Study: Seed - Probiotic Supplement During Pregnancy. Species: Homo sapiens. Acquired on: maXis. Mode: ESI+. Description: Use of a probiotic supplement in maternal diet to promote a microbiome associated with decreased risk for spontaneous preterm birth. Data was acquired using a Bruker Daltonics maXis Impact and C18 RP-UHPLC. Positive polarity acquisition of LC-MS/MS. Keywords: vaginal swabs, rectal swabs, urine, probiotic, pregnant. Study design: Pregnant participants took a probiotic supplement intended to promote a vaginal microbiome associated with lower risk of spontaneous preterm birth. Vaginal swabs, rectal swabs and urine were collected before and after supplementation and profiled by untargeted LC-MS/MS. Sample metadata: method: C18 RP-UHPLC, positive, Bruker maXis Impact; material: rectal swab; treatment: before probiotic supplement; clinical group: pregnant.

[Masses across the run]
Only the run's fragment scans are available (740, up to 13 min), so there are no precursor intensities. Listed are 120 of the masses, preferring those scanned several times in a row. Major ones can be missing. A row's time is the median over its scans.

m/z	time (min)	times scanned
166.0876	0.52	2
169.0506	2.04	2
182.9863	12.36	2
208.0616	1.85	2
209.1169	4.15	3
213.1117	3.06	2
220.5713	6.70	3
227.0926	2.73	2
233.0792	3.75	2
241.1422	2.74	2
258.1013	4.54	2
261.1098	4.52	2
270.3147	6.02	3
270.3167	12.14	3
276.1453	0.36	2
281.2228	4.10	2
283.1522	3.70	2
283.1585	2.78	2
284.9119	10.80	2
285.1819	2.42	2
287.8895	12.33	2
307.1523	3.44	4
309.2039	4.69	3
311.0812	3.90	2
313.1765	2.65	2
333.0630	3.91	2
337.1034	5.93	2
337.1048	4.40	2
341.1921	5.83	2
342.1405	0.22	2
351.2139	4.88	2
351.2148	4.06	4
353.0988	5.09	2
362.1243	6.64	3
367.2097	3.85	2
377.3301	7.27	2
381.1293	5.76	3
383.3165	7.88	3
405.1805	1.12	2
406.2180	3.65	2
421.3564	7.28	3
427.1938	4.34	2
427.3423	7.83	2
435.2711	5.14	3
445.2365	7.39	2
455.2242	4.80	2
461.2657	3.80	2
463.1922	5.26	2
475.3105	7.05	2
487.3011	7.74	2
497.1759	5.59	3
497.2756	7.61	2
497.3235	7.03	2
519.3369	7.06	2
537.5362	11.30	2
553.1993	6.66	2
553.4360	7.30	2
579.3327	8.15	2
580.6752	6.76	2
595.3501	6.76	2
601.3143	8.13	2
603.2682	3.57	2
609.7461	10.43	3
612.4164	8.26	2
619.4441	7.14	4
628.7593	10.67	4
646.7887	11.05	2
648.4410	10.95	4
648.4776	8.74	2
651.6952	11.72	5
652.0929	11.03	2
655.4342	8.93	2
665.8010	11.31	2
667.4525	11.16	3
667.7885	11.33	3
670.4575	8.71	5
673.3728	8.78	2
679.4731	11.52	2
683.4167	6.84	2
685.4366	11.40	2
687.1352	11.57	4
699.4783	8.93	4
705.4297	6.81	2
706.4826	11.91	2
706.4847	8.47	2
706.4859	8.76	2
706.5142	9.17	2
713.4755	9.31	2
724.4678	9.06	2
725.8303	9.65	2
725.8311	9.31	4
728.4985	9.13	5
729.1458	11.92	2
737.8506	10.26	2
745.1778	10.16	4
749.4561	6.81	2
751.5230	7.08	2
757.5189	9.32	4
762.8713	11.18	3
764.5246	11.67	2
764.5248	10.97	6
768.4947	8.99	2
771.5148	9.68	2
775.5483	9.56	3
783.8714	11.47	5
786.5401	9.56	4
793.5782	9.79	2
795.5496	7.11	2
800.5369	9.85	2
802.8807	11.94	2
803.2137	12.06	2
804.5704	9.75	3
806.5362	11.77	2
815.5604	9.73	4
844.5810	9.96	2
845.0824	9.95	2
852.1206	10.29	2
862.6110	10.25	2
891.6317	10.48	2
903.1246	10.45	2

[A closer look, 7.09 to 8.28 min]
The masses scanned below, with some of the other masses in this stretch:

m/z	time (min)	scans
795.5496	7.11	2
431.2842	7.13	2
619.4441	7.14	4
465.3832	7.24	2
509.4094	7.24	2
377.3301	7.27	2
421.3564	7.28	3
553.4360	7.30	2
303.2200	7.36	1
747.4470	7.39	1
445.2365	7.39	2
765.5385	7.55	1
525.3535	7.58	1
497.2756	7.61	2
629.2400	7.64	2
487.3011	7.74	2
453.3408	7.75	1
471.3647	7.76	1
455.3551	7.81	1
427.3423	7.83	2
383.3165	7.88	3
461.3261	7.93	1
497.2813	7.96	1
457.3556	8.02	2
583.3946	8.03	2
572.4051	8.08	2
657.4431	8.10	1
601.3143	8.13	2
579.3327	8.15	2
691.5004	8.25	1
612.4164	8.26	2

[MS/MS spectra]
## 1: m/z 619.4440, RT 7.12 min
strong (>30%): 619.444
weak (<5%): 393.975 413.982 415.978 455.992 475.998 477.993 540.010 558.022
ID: Ion formula probably C31H64NaO10+. This ion alone may not settle the call.

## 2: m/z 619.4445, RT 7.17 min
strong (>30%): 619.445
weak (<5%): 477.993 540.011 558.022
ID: Ion formula probably C31H64NaO10+. This ion alone may not settle the call.

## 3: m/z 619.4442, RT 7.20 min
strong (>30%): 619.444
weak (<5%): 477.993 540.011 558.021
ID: Ion formula probably C31H64NaO10+. This ion alone may not settle the call.

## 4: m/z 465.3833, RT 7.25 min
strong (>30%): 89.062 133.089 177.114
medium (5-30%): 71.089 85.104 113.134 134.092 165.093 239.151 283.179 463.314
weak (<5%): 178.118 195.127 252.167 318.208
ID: Tentatively CCCCCCCCCCCCCOCCOCCOCCOCCOCCOCCO or a related isomer (C25H52O7, [M+H]+). Likely class: Organooxygen compounds.
Assigned peaks: 85.104: C6H13+ | 113.134: C8H17+ | 165.093: C10H13O2+ | 239.151: C10H23O6+ | 283.179: C12H27O7+
Candidates for C25H52O7 [M+H]+, with the chance of each: CCCCCCCCCCCCCOCCOCCOCCOCCOCCOCCO: 0.42 | CC(C)CCCCCCCCCCOCCOCCOCCOCCOCCOCCO: 0.05 | not listed: 0.53

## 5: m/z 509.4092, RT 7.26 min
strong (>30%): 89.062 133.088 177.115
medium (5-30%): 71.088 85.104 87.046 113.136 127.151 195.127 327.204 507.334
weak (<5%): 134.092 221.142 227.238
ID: Ion formula probably C27H57O8+. A better scan would help confirm this.
Assigned peaks: 87.046: C4H7O2+ | 221.142: C10H21O5+ | 227.238: C15H31O+ | 327.204: C14H31O8+
Candidates for C27H56O8 [M+H]+, with the chance of each: CCCCCCCCCCCCCOCCOCCOCCOCCOCCOCCOCCO: 0.06 | CC(C)CCCCCCCCCCOCCOCCOCCOCCOCCOCCOCCO: 0.04 | not listed: 0.90

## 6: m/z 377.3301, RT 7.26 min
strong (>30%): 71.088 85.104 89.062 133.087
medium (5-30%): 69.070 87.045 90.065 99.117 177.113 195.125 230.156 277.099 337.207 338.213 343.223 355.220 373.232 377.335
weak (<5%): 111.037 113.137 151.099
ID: Ion formula probably C21H45O5+. A better scan would help confirm this.
Assigned peaks: 69.070: C5H9+ | 87.045: C4H7O2+ | 99.117: C7H15+ | 151.099: C6H15O4+ | 195.125: C8H19O5+
Candidates for C21H44O5 [M+H]+, with the chance of each: 2-[2-[2-(2-tridecoxyethoxy)ethoxy]ethoxy]ethanol, CCCCCCCCCCCCCOCCOCCOCCOCCO: 0.28 | not listed: 0.72

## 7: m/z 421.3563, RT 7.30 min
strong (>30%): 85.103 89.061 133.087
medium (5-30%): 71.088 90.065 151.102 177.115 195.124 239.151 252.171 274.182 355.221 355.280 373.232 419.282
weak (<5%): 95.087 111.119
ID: C23H49O6+; most likely C23H48O6 as [M+H]+. No structure assigned. Likely class: Organooxygen compounds. A better scan would help confirm this.
Assigned peaks: 85.103: C6H13+ | 95.087: C7H11+ | 111.119: C8H15+ | 195.124: C8H19O5+ | 239.151: C10H23O6+
Candidates for C23H48O6 [M+H]+, with the chance of each: 2-[2-[2-[2-(2-tridecoxyethoxy)ethoxy]ethoxy]ethoxy]ethanol, CCCCCCCCCCCCCOCCOCCOCCOCCOCCO: 0.42 | CC(C)CC(C)CC(C)CC(C)COCCOCCOCCOCCOCCO: 0.03 | not listed: 0.55

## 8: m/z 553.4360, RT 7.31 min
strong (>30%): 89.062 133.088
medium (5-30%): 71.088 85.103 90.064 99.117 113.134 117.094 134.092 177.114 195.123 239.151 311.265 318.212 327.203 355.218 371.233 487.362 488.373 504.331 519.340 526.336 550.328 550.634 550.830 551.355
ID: C29H61O9+; most likely C29H60O9 as [M+H]+. No structure assigned. Likely class: Organooxygen compounds. A better scan would help confirm this.
Assigned peaks: 85.103: C6H13+ | 99.117: C7H15+ | 113.134: C8H17+ | 133.088: C6H13O3+ | 177.114: C8H17O4+ | 195.123: C8H19O5+ | 239.151: C10H23O6+ | 327.203: C14H31O8+ | 371.233: C16H35O9+ | 487.362: C27H51O7+
Candidates for C29H60O9 [M+H]+, with the chance of each: CCCCCCCCCCCCCOCCOCCOCCOCCOCCOCCOCCOCCO: 0.29 | CC(C)CCCCCCCCCCOCCOCCOCCOCCOCCOCCOCCOCCO: 0.04 | not listed: 0.67

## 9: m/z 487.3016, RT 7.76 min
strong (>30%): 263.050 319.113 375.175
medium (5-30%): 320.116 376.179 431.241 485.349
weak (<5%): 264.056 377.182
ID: Tentatively CC(C)(C)c1cc2c(c(C(C)(C)C)c1)OP(=O)(O)Oc1c(cc(C(C)(C)C)cc1C(C)(C)C)C2 (C29H43O4P, [M+H]+). Likely class: Organic phosphoric acids and derivatives.
Assigned peaks: 319.113: C17H20O4P+ | 375.175: C21H28O4P+ | 431.241: C25H36O4P+ (loss of C4H8)
Candidates for C29H43O4P [M+H]+, with the chance of each: CC(C)(C)c1cc2c(c(C(C)(C)C)c1)OP(=O)(O)Oc1c(cc(C(C)(C)C)cc1C(C)(C)C)C2: 0.57 | not listed: 0.43

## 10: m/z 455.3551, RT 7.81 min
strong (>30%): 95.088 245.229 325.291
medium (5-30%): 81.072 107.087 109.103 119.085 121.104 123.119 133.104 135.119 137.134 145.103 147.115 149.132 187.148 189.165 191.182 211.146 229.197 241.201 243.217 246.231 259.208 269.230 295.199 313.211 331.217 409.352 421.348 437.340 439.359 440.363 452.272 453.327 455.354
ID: Composition C30H47O3+; not identified further.
Assigned peaks: 81.072: C6H9+ | 95.088: C7H11+ | 107.087: C8H11+ | 109.103: C8H13+ | 119.085: C9H11+ | 123.119: C9H15+ | 133.104: C10H13+ | 135.119: C10H15+ | 137.134: C10H17+ | 145.103: C11H13+ | 149.132: C11H17+ | 187.148: C14H19+ | 189.165: C14H21+ | 191.182: C14H23+ | 229.197: C17H25+ | 245.229: C18H29+ | 259.208: C18H27O+ | 269.230: C20H29+ | 325.291: C24H37+ | 409.352: C29H45O+ (loss of CH2O2) | 437.340: C30H45O2+ (loss of H2O) | 455.354: C30H47O3+ precursor

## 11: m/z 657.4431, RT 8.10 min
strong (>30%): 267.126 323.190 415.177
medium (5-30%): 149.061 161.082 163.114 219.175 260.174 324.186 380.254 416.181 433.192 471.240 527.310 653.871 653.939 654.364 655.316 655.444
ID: Tentatively CC(C)(C)c1cc(CCC(=O)OCC(CO)(CO)COC(=O)CCc2cc(C(C)(C)C)c(O)c(C(C)(C)C)c2)cc(C(C)(C)C)c1O (C39H60O8, [M+H]+). Likely class: Benzene and substituted derivatives.
Assigned peaks: 149.061: C9H9O2+ | 161.082: C7H13O4+ | 163.114: C11H15O+ | 219.175: C15H23O+ | 267.126: C14H19O5+ | 323.190: C18H27O5+ | 415.177: C23H27O7+ | 433.192: C23H29O8+ | 471.240: C27H35O7+
Candidates for C39H60O8 [M+H]+, with the chance of each: CC(C)(C)c1cc(CCC(=O)OCC(CO)(CO)COC(=O)CCc2cc(C(C)(C)C)c(O)c(C(C)(C)C)c2)cc(C(C)(C)C)c1O: 0.60 | CC(C)(C)c1cc(CCC(=O)OCC(C)(COC(=O)CCc2cc(C(C)(C)C)c(O)c(C(C)(C)C)c2)C(O)O)cc(C(C)(C)C)c1O: 0.07 | not listed: 0.33

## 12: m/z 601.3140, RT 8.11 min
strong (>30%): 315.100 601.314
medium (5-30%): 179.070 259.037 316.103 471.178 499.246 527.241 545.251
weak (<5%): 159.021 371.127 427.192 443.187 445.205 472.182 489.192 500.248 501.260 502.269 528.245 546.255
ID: Ion formula probably C28H51NaO10P+. A better scan would help confirm this.
Assigned peaks: 371.127: C15H25NaO7P+ | 471.178: C20H33NaO9P+ | 489.192: C20H35NaO10P+ | 527.241: C24H41NaO9P+ (loss of C4H10O) | 545.251: C24H43NaO10P+ (loss of C4H8) | 601.314: C28H51NaO10P+ precursor

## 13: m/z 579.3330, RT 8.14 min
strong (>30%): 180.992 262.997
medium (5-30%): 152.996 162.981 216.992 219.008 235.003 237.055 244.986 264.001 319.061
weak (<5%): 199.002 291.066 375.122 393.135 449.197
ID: Ion formula probably C28H52O10P+. A better scan would help confirm this.
Assigned peaks: 152.996: C3H6O5P+ | 162.981: C4H4O5P+ | 180.992: C4H6O6P+ | 216.992: C7H6O6P+ | 244.986: C8H6O7P+ | 393.135: C16H26O9P+ | 449.197: C20H34O9P+

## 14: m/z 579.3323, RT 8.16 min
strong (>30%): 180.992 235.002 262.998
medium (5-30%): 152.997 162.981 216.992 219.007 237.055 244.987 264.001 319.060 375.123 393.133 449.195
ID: Ion formula probably C28H52O10P+. A better scan would help confirm this.
Assigned peaks: 152.997: C3H6O5P+ | 162.981: C4H4O5P+ | 180.992: C4H6O6P+ | 216.992: C7H6O6P+ | 244.987: C8H6O7P+ | 393.133: C16H26O9P+ | 449.195: C20H34O9P+
Candidates for C28H51O10P [M+H]+, with the chance of each: CCCCOC(=O)CC(C(=O)OCCCC)P(=O)(OCCCC)C(CC(=O)OCCCC)C(=O)OCCCC (in silico): 0.10 | not listed: 0.90

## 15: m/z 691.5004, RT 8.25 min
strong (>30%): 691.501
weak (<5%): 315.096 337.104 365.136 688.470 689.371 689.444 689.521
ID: Ion formula probably C36H72N2O8P+. A better scan would help confirm this.

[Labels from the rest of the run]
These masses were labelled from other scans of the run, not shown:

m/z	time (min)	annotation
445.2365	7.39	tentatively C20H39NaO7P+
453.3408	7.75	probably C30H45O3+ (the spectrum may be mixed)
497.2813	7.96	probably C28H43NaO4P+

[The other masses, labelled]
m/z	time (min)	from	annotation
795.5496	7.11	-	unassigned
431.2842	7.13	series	probably a PEG-type polymer or detergent, one of a series with steps of C2H4O
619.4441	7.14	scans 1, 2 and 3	tentatively C31H64NaO10+
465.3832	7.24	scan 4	tentatively CCCCCCCCCCCCCOCCOCCOCCOCCOCCOCCO or an isomer, C25H52O7 [M+H]+, usually a lab contaminant
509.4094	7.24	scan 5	tentatively C27H57O8+, in a PEG-type series, so probably a contaminant
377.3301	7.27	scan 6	tentatively C21H45O5+, in a PEG-type series, so probably a contaminant
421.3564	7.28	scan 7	probably C23H48O6 [M+H]+, in a PEG-type series, so probably a contaminant
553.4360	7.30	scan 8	probably C29H60O9 [M+H]+, in a PEG-type series, so probably a contaminant
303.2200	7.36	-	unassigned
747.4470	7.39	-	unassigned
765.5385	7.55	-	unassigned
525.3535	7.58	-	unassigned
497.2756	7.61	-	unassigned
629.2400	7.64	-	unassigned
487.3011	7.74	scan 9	tentatively CC(C)(C)c1cc2c(c(C(C)(C)C)c1)OP(=O)(O)Oc1c(cc(C(C)(C)C)cc1C(C)(C)C)C2, C29H43O4P [M+H]+, usually a lab contaminant
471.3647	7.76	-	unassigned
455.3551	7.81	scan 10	C30H47O3+
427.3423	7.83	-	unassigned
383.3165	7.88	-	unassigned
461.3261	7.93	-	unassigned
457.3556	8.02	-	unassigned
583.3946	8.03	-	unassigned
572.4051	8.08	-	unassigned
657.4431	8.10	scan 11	tentatively CC(C)(C)c1cc(CCC(=O)OCC(CO)(CO)COC(=O)CCc2cc(C(C)(C)C)c(O)c(C(C)(C)C)c2)cc(C(C)(C)C)c1O, C39H60O8 [M+H]+, usually a lab contaminant
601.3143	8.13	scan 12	tentatively C28H51NaO10P+
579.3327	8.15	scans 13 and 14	tentatively C28H52O10P+
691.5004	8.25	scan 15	tentatively C36H72N2O8P+
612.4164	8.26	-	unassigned